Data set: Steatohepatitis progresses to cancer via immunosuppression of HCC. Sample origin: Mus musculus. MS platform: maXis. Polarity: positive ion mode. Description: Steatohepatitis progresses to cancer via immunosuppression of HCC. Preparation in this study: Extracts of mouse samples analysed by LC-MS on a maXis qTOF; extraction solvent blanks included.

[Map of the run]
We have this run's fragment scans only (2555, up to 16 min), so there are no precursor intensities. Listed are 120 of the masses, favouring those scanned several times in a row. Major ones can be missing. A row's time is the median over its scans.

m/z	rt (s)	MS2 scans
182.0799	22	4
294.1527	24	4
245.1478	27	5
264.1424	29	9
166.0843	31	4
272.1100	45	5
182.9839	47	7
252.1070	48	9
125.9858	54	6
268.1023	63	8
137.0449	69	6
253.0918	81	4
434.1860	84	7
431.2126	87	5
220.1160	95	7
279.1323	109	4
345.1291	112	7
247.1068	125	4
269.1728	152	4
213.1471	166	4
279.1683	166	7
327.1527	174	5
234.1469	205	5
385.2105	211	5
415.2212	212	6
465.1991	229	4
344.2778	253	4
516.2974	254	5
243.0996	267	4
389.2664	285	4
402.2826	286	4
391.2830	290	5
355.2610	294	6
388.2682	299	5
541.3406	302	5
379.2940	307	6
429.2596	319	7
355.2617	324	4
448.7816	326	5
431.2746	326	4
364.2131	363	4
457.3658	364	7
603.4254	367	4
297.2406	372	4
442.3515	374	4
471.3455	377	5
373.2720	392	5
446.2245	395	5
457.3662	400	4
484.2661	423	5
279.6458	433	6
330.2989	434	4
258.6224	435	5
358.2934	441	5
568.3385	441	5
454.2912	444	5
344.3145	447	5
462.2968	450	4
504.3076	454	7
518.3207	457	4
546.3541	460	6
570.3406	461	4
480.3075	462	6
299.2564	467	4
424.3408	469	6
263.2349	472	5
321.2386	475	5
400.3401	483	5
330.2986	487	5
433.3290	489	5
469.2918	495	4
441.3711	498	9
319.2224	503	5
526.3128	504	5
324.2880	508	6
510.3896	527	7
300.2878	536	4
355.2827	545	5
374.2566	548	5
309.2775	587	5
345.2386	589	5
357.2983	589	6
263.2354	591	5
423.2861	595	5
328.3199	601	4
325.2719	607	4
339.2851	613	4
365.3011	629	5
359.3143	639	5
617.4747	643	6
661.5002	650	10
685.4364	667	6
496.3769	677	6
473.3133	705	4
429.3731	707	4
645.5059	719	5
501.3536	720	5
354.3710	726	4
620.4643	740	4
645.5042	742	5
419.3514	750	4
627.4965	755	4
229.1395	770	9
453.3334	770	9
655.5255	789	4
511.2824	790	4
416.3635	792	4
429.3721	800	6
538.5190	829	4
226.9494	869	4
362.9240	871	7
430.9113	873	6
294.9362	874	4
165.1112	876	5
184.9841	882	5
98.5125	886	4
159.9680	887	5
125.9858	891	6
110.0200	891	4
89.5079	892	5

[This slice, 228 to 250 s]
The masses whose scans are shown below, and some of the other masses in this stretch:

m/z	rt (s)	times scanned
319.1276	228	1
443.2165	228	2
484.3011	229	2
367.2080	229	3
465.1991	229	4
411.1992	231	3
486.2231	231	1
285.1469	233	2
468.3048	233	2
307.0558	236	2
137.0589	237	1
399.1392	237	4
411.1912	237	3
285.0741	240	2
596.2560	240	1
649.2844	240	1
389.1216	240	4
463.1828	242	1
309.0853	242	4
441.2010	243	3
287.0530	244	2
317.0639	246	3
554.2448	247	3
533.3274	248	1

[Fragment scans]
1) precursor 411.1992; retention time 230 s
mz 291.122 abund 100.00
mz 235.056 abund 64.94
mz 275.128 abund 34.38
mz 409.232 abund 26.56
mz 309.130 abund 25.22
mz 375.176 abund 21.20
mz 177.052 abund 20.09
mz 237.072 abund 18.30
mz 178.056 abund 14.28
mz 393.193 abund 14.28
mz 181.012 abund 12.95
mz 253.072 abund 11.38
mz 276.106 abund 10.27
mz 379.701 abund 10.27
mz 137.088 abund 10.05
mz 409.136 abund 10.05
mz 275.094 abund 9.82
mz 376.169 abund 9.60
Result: Tentative composition C21H31O8+. This scan alone may not settle the call.

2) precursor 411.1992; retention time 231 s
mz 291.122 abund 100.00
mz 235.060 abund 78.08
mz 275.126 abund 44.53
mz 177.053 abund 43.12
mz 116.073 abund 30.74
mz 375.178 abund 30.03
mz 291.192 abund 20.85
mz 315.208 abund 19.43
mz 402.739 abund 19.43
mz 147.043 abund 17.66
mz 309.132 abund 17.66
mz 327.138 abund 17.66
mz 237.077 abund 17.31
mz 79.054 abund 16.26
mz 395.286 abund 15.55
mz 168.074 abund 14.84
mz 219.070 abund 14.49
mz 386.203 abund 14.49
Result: Tentative composition C21H31O8+. This scan alone may not settle the call.
Peak formulas, by exact mass:
  79.054 = C6H7+
  147.043 = C9H7O2+
  177.053 = C10H9O3+
  235.060 = C12H11O5+
  275.126 = C16H19O4+
  291.122 = C16H19O5+
  291.192 = C18H27O3+
  309.132 = C16H21O6+
  375.178 = C21H27O6+ loss of 2 H2O

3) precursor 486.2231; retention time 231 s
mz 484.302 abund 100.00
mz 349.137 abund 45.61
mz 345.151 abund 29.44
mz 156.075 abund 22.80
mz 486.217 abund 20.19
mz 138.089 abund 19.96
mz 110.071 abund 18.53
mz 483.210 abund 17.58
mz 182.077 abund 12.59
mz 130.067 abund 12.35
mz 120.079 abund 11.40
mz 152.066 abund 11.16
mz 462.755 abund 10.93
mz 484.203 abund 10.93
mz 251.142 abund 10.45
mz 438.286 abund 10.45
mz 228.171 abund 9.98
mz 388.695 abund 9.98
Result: Tentative composition C22H36N3O7S+. Another ion of the same compound would help confirm this.
Peak formulas, by exact mass:
  110.071 = C5H8N3+
  130.067 = C6H12NS+
  152.066 = C3H10N3O4+
  156.075 = C6H10N3O2+
  182.077 = C4H12N3O5+
  345.151 = C20H25O3S+
  349.137 = C17H21N2O6+

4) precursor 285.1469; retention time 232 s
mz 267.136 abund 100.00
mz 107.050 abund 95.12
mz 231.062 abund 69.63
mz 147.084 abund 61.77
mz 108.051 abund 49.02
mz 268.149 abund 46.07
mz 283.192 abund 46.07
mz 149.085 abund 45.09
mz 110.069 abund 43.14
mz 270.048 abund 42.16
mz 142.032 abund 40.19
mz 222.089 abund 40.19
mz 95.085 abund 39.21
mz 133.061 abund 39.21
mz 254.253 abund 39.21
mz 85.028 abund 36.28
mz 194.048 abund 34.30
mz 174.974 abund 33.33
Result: Tentative composition C18H21O3+. Some main peaks are unassigned, so the spectrum may be mixed.

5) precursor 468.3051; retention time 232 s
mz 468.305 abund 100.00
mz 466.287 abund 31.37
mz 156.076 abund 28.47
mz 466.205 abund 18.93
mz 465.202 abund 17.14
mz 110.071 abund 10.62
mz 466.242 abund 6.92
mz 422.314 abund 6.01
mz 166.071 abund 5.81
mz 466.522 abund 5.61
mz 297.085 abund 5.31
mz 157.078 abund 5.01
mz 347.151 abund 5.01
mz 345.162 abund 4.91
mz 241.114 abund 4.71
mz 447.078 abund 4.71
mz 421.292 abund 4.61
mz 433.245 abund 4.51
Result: Tentative composition C24H42N3O6+. This scan alone may not settle the call.

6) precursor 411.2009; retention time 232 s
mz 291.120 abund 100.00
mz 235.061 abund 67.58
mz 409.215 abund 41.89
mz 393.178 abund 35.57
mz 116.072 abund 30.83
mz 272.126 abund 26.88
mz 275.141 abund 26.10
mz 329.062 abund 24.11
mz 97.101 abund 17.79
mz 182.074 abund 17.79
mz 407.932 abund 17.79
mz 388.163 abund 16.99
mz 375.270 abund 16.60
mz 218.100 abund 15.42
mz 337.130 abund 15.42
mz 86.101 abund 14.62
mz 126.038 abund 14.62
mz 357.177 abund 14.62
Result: Tentative composition C21H31O8+. This scan alone may not settle the call. Some main peaks are unassigned, so the spectrum may be mixed.

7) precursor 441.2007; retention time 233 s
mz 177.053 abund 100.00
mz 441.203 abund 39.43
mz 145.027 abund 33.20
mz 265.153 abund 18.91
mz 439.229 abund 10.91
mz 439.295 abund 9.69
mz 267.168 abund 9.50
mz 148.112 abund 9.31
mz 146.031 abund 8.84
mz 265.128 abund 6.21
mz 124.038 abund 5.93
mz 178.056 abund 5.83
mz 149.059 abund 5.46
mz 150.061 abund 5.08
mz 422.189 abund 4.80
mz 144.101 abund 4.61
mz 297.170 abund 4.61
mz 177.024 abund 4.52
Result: Tentatively Diferuloyl putrescine, COc1cc(C=CC(=O)NCCCCNC(=O)C=Cc2ccc(O)c(OC)c2)ccc1O (C24H28N2O6, [M+H]+). Class: Cinnamic acids and derivatives.
Peak formulas, by exact mass:
  124.038 = C6H6NO2+
  144.101 = C7H14NO2+
  145.027 = C9H5O2+
  148.112 = C10H14N+
  149.059 = C9H9O2+
  177.053 = C10H9O3+
  265.153 = C14H21N2O3+
  267.168 = C14H23N2O3+
  297.170 = C16H25O5+
  441.203 = C24H29N2O6+ precursor
Possible structures for C24H28N2O6 [M+H]+ (probability):
  Diferuloyl putrescine, COc1cc(C=CC(=O)NCCCCNC(=O)C=Cc2ccc(O)c(OC)c2)ccc1O 0.52
  COc1cc(C=CC(=O)N(CCCCN)C(=O)C=Cc2ccc(O)c(OC)c2)ccc1O 0.09
  COc1cc(C=CC(=O)C(N)CCC(N)C(=O)C=Cc2ccc(O)c(OC)c2)ccc1O 0.04
  none of these 0.35

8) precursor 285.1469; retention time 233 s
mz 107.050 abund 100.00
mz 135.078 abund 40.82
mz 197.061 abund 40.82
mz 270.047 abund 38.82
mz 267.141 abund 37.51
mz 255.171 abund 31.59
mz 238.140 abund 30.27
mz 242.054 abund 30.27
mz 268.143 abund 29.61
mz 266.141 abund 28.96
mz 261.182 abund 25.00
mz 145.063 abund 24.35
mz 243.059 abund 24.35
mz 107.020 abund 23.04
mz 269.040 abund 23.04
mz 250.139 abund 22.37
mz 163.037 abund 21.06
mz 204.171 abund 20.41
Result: Tentative composition C18H21O3+. Some main peaks are unassigned, so the spectrum may be mixed.

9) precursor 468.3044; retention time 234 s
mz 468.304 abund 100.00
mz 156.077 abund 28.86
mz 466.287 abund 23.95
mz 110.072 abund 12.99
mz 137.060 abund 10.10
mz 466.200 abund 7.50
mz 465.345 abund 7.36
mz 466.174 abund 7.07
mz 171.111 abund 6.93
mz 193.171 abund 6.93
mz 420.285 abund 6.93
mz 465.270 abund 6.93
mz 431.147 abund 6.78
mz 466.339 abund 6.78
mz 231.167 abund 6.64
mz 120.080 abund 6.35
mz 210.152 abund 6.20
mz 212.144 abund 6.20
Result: Tentative composition C24H42N3O6+. This scan alone may not settle the call.

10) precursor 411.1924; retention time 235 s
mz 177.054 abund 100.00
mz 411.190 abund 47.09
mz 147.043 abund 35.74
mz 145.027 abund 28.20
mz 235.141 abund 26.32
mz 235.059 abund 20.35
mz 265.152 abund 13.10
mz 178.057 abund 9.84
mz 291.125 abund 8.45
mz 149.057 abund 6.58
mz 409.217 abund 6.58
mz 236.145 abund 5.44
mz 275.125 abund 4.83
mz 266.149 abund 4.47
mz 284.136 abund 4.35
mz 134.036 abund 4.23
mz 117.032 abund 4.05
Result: Tentatively COc1cc(C=CC(=O)NCCCCNC(=O)C=Cc2ccc(O)cc2)ccc1O (C23H26N2O5, [M+H]+). Class: Cinnamic acids and derivatives.
Peak formulas, by exact mass:
  117.032 = C8H5O+
  145.027 = C9H5O2+
  147.043 = C9H7O2+
  177.054 = C10H9O3+
  235.059 = C12H11O5+
  265.152 = C14H21N2O3+
  275.125 = C16H19O4+
  411.190 = C23H27N2O5+ precursor
Possible structures for C23H26N2O5 [M+H]+ (probability):
  COc1cc(C=CC(=O)NCCCCNC(=O)C=Cc2ccc(O)cc2)ccc1O 0.69
  Coumaroyl feruloylputrescine, COc1cc(C=CC(=O)N(CCCCN)C(=O)C=Cc2ccc(O)cc2)ccc1O 0.04
  none of these 0.27

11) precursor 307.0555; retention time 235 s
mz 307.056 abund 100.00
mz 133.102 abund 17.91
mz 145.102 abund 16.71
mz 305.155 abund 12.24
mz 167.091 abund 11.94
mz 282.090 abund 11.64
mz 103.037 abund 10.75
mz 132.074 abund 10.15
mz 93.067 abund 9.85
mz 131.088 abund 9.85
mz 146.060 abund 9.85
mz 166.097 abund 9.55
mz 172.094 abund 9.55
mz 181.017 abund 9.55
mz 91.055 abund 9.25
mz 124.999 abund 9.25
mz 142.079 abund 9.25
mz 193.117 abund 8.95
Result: Tentative composition C16H12NaO5+. Another ion of the same compound would help confirm this.

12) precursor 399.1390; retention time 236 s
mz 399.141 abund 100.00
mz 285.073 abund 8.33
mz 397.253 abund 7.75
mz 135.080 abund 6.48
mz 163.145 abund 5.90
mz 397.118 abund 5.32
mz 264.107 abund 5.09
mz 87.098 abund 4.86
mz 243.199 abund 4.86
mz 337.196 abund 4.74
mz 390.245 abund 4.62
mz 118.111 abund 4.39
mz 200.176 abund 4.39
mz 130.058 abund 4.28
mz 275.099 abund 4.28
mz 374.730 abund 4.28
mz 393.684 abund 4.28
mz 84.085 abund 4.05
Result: Tentative composition C20H24NaO7+.

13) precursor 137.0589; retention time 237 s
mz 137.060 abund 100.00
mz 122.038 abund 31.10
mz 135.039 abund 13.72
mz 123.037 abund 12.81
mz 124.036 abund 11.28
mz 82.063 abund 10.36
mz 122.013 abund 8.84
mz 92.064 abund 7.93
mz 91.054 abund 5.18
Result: Tentative composition C8H9O2+.

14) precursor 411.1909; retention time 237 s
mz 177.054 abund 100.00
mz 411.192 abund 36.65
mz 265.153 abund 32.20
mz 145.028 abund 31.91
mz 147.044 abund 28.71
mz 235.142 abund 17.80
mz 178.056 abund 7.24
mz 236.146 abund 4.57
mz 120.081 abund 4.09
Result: Likely COc1cc(C=CC(=O)NCCCCNC(=O)C=Cc2ccc(O)cc2)ccc1O (C23H26N2O5, [M+H]+). Class: Cinnamic acids and derivatives.
Peak formulas, by exact mass:
  120.081 = C8H10N+
  145.028 = C9H5O2+
  147.044 = C9H7O2+ coumaroyl acylium
  177.054 = C10H9O3+ feruloyl acylium
  235.142 = C13H19N2O2+ (*NCCCCNC(=O)C=Cc1ccc(O)cc1)
  265.153 = C14H21N2O3+
  411.192 = C23H27N2O5+ precursor
Possible structures for C23H26N2O5 [M+H]+ (probability):
  COc1cc(C=CC(=O)NCCCCNC(=O)C=Cc2ccc(O)cc2)ccc1O 0.70
  Coumaroyl feruloylputrescine, COc1cc(C=CC(=O)N(CCCCN)C(=O)C=Cc2ccc(O)cc2)ccc1O 0.04
  none of these 0.26

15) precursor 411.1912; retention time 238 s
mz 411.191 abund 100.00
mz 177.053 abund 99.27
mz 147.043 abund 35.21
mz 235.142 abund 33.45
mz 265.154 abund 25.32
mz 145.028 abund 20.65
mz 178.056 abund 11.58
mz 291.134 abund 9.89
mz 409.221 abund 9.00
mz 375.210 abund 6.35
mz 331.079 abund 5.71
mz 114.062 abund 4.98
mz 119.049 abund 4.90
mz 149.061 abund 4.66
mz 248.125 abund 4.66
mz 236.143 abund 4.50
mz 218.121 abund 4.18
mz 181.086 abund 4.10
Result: Tentatively COc1cc(C=CC(=O)NCCCCNC(=O)C=Cc2ccc(O)cc2)ccc1O (C23H26N2O5, [M+H]+). Class: Cinnamic acids and derivatives.
Peak formulas, by exact mass:
  119.049 = C8H7O+
  145.028 = C9H5O2+
  147.043 = C9H7O2+
  177.053 = C10H9O3+
  181.086 = C10H13O3+
  235.142 = C13H19N2O2+
  248.125 = C14H18NO3+
  265.154 = C14H21N2O3+
  411.191 = C23H27N2O5+ precursor
Possible structures for C23H26N2O5 [M+H]+ (probability):
  COc1cc(C=CC(=O)NCCCCNC(=O)C=Cc2ccc(O)cc2)ccc1O 0.69
  Coumaroyl feruloylputrescine, COc1cc(C=CC(=O)N(CCCCN)C(=O)C=Cc2ccc(O)cc2)ccc1O 0.04
  none of these 0.27

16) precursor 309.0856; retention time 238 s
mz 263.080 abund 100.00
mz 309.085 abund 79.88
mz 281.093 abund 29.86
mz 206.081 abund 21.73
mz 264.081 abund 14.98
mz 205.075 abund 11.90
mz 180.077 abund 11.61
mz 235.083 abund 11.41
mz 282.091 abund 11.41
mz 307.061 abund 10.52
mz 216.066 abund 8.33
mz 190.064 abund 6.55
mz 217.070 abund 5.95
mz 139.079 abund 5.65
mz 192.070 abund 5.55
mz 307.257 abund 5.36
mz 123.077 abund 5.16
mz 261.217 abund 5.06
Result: Tentative composition C17H13N2O4+. This scan alone may not settle the call.
Peak formulas, by exact mass:
  190.064 = C14H8N+
  205.075 = C14H9N2+
  216.066 = C12H10NO3+ loss of C5H3NO
  235.083 = C15H11N2O+ loss of C2H2O3
  263.080 = C16H11N2O2+ loss of CH2O2
  309.085 = C17H13N2O4+ precursor
Possible structures for C17H12N2O4 [M+H]+ (probability):
  Flazin, O=C(O)c1cc2c([nH]c3ccccc32)c(-c2ccc(CO)o2)n1 0.34
  none of these 0.66

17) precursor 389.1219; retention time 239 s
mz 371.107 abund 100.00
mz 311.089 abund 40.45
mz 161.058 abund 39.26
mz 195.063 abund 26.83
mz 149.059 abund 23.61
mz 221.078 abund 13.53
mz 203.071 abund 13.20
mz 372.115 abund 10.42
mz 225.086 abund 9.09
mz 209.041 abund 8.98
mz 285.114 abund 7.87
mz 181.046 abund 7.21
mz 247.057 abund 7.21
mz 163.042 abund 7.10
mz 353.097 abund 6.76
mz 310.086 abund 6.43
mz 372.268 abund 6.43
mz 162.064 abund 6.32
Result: Ion C20H21O8+, likely [M+H]+ of C20H20O8; structure open.
Peak formulas, by exact mass:
  149.059 = C9H9O2+
  161.058 = C10H9O2+
  195.063 = C10H11O4+
  203.071 = C12H11O3+
  221.078 = C12H13O4+
  247.057 = C13H11O5+
  311.089 = C18H15O5+ loss of C2H6O3
  371.107 = C20H19O7+ loss of H2O

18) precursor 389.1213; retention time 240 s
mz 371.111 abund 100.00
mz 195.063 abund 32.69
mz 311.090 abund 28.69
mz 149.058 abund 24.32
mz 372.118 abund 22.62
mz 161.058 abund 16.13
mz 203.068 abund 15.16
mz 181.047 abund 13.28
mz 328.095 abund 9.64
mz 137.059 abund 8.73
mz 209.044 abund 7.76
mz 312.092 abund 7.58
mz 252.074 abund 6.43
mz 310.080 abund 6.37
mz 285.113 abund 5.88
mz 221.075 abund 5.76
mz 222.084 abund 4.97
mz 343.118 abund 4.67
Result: Ion C20H21O8+, likely [M+H]+ of C20H20O8; structure open. This scan alone may not settle the call.
Peak formulas, by exact mass:
  137.059 = C8H9O2+
  149.058 = C9H9O2+
  161.058 = C10H9O2+
  181.047 = C9H9O4+
  195.063 = C10H11O4+
  203.068 = C12H11O3+
  209.044 = C10H9O5+
  311.090 = C18H15O5+ loss of C2H6O3
  343.118 = C19H19O6+ loss of CH2O2
  371.111 = C20H19O7+ loss of H2O

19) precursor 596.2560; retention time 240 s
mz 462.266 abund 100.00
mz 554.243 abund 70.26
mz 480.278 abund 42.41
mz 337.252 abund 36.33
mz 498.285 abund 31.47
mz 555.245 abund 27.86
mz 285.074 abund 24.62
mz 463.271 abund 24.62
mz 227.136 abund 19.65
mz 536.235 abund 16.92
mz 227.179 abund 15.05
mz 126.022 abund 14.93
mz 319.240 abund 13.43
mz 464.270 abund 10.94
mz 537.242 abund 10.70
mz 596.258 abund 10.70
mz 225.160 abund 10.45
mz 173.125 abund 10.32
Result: [M+H]+ of C26H45NO10S2; a weak lead is 3-Sulfocholyltaurine, CC(CCC(=O)NCCS(=O)(=O)O)C1CCC2C3C(O)CC4CC(OS(=O)(=O)O)CCC4(C)C3CC(O)C12C or something close to it. Class: Steroids and steroid derivatives.
Peak formulas, by exact mass:
  126.022 = C2H8NO3S+
  227.179 = C17H23+
  319.240 = C24H31+
  498.285 = C26H44NO6S+ loss of H2O4S
  536.235 = C24H42NO8S2+ loss of C2H4O2
  554.243 = C24H44NO9S2+ loss of C2H2O
  596.258 = C26H46NO10S2+ precursor
Possible structures for C26H45NO10S2 [M+H]+ (probability):
  3-Sulfocholyltaurine, CC(CCC(=O)NCCS(=O)(=O)O)C1CCC2C3C(O)CC4CC(OS(=O)(=O)O)CCC4(C)C3CC(O)C12C 0.19
  none of these 0.81

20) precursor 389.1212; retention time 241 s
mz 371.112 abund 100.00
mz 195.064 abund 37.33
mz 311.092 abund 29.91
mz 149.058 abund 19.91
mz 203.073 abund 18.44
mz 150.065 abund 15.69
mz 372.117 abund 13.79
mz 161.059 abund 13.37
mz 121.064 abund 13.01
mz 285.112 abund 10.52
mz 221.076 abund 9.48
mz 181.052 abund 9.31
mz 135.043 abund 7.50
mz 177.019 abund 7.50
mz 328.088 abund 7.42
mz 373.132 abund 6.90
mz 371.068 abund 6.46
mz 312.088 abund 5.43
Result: Ion C20H21O8+, likely [M+H]+ of C20H20O8; structure open.
Peak formulas, by exact mass:
  121.064 = C8H9O+
  135.043 = C8H7O2+
  149.058 = C9H9O2+
  161.059 = C10H9O2+
  177.019 = C9H5O4+
  195.064 = C10H11O4+
  285.112 = C17H17O4+
  311.092 = C18H15O5+ loss of C2H6O3
  371.112 = C20H19O7+ loss of H2O

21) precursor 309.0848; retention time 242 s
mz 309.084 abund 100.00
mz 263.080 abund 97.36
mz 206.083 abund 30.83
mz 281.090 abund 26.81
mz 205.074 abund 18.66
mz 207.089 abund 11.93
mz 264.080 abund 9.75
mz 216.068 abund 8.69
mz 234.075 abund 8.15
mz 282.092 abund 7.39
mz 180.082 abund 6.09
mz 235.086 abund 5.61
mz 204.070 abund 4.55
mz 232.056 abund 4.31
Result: Likely Flazin, O=C(O)c1cc2c([nH]c3ccccc32)c(-c2ccc(CO)o2)n1 (C17H12N2O4, [M+H]+). Class: Harmala alkaloids.
Peak formulas, by exact mass:
  205.074 = C14H9N2+
  207.089 = C14H11N2+
  235.086 = C15H11N2O+ loss of C2H2O3
  263.080 = C16H11N2O2+ loss of CH2O2
  281.090 = C16H13N2O3+ loss of CO
  309.084 = C17H13N2O4+ precursor
Possible structures for C17H12N2O4 [M+H]+ (probability):
  Flazin, O=C(O)c1cc2c([nH]c3ccccc32)c(-c2ccc(CO)o2)n1 0.79
  none of these 0.21

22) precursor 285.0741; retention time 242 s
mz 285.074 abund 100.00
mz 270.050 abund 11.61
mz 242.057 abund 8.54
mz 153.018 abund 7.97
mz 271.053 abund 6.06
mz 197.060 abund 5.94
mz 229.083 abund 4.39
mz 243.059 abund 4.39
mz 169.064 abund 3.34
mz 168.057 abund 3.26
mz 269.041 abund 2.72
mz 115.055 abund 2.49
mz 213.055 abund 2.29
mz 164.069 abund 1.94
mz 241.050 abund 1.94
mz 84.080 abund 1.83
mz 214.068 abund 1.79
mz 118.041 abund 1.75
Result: Fragments with one fitting formula: 115.055 C9H7+, 84.080 C5H10N+. No confident formula. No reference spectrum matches.

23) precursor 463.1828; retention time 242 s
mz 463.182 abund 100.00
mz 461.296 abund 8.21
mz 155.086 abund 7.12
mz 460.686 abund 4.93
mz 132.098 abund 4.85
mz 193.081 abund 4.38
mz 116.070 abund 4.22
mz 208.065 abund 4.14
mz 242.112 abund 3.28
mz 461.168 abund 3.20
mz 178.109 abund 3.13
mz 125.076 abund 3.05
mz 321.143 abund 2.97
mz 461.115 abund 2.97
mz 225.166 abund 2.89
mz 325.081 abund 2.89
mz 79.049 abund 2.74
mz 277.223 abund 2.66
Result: Appears at about the same time as scan 7, and together they fit one molecule, C24H28N2O6, as [M+H]+ there and [M+Na]+ here. So this ion is probably C24H28N2NaO6+.

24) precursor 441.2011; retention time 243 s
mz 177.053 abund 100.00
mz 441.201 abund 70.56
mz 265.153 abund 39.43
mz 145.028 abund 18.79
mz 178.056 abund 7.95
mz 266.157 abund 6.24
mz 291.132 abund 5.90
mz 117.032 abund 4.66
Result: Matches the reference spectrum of Diferuloyl putrescine. Formula C24H28N2O6, ion [M+H]+, structure c1c(C=CC(=O)NCCCCNC(=O)C=Cc2ccc(O)c(OC)c2)ccc(O)c1OC. Belongs to Benzenoids / Phenols.
Peak formulas, by exact mass:
  117.032 = C8H5O+
  145.028 = C9H5O2+
  177.053 = C10H9O3+ feruloyl acylium
  265.153 = C14H21N2O3+ (*NCCCCNC(=O)C=Cc1ccc(O)c(OC)c1)
  441.201 = C24H29N2O6+ precursor

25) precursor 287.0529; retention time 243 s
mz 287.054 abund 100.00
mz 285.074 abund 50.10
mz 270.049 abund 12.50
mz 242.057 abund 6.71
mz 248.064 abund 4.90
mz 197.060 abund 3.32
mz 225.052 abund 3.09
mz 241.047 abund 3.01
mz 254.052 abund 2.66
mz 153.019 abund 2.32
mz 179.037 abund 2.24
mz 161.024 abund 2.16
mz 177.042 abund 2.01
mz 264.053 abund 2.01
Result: Tentative composition C15H11O6+.

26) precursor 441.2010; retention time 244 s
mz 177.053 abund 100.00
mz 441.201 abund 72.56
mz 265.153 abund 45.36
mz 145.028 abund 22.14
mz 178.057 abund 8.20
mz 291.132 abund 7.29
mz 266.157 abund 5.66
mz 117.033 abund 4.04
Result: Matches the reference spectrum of Diferuloyl putrescine. Formula C24H28N2O6, ion [M+H]+, structure COc1cc(C=CC(=O)NCCCCNC(=O)C=Cc2ccc(O)c(OC)c2)ccc1O.
Peak formulas, by exact mass:
  117.033 = C8H5O+
  145.028 = C9H5O2+
  177.053 = C10H9O3+ feruloyl acylium
  265.153 = C14H21N2O3+ (*NCCCCNC(=O)C=Cc1ccc(O)c(OC)c1)
  441.201 = C24H29N2O6+ precursor

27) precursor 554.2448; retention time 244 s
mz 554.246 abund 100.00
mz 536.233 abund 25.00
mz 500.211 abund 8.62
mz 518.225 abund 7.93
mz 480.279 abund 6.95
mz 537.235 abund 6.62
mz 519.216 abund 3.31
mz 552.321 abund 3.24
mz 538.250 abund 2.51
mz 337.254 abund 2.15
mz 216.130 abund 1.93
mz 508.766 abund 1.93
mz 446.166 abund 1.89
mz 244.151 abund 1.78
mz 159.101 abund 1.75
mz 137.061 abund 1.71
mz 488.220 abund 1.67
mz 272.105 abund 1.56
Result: Neutral losses: H2O to 536.233, 2 H2O to 518.225, 3 H2O to 500.211. Tentative formulas, best first: C30H37FN3O4S+ 0.12. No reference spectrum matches.

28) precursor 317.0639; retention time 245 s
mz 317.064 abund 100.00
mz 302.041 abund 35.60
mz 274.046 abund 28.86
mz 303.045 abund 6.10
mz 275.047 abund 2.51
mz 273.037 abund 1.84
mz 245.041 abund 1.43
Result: Composition C16H13O7+; not identified further.
Peak formulas, by exact mass:
  245.041 = C13H9O5+ loss of C3H4O2
  273.037 = C14H9O6+ loss of C2H4O
  317.064 = C16H13O7+ precursor

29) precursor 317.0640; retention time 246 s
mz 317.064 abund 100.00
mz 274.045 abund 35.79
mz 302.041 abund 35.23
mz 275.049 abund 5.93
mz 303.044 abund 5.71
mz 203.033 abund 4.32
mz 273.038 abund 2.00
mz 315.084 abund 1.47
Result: Composition C16H13O7+; not identified further. Class: Flavonoids.
Peak formulas, by exact mass:
  203.033 = C11H7O4+
  273.038 = C14H9O6+ loss of C2H4O
  317.064 = C16H13O7+ precursor

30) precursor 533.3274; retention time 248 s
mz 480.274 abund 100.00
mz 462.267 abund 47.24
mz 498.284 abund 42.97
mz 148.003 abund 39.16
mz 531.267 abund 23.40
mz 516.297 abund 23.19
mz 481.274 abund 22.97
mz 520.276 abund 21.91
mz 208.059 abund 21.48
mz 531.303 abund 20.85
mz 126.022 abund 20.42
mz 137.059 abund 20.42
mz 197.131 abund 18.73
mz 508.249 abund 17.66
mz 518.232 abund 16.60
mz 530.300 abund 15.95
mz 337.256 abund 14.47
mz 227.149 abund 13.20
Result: [M+NH4]+ of C26H45NO7S; a weak lead is taurohyocholic acid, CC(CCC(=O)NCCS(=O)(=O)O)C1CCC2C3C(O)C(O)C4CC(O)CCC4(C)C3CCC12C or something close to it. Class: Steroids and steroid derivatives. This scan alone may not settle the call.
Peak formulas, by exact mass:
  126.022 = C2H8NO3S+
  137.059 = C8H9O2+
  197.131 = C15H17+
  208.059 = C10H10NO4+
  462.267 = C26H40NO4S+
  480.274 = C26H42NO5S+ loss of 2 H2O + NH3
  498.284 = C26H44NO6S+ loss of H2O + NH3
  516.297 = C26H46NO7S+ loss of NH3
Possible structures for C26H45NO7S [M+NH4]+ (probability):
  taurohyocholic acid, CC(CCC(=O)NCCS(=O)(=O)O)C1CCC2C3C(O)C(O)C4CC(O)CCC4(C)C3CCC12C 0.12
  none of these 0.88

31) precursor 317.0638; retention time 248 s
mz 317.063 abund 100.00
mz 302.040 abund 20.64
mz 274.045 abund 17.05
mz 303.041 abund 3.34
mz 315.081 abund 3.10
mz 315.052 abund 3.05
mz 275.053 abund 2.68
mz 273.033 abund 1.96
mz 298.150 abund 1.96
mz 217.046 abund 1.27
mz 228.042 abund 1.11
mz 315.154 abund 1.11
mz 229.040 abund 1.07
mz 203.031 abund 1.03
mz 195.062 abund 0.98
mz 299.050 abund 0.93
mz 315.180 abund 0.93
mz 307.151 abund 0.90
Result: Composition C16H13O7+; not identified further. This scan alone may not settle the call.
Peak formulas, by exact mass:
  275.053 = C14H11O6+ loss of C2H2O
  317.063 = C16H13O7+ precursor

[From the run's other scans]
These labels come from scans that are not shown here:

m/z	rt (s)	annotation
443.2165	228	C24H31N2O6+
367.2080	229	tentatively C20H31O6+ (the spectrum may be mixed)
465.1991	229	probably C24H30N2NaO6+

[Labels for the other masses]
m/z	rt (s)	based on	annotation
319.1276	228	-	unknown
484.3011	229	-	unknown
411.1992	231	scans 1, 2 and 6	tentatively C21H31O8+
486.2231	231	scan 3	tentatively C22H36N3O7S+
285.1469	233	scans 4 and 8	tentatively C18H21O3+ (the spectrum may be mixed)
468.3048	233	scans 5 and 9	tentatively C24H42N3O6+
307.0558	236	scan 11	tentatively C16H12NaO5+
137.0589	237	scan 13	tentatively C8H9O2+
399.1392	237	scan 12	tentatively C20H24NaO7+
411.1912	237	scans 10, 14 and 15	likely COc1cc(C=CC(=O)NCCCCNC(=O)C=Cc2ccc(O)cc2)ccc1O, C23H26N2O5 [M+H]+
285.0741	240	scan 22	unknown
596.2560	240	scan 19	tentatively 3-Sulfocholyltaurine or an isomer, C26H45NO10S2 [M+H]+
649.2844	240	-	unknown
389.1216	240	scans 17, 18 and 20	probably C20H20O8 [M+H]+
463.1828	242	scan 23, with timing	probably [M+Na]+ of the molecule that gives 441.2010 (putatively Diferuloyl putrescine)
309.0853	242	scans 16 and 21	likely Flazin, C17H12N2O4 [M+H]+
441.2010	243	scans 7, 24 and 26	putatively Diferuloyl putrescine, C24H28N2O6 [M+H]+
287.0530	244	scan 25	tentatively C15H11O6+
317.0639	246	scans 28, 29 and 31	C16H13O7+
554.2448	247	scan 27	unknown
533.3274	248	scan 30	tentatively taurohyocholic acid or an isomer, C26H45NO7S [M+NH4]+

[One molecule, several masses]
- At 243 s, 2 masses probably come from one molecule, putatively Diferuloyl putrescine (C24H28N2O6): 441.2010 [M+H]+ and 463.1828 [M+Na]+.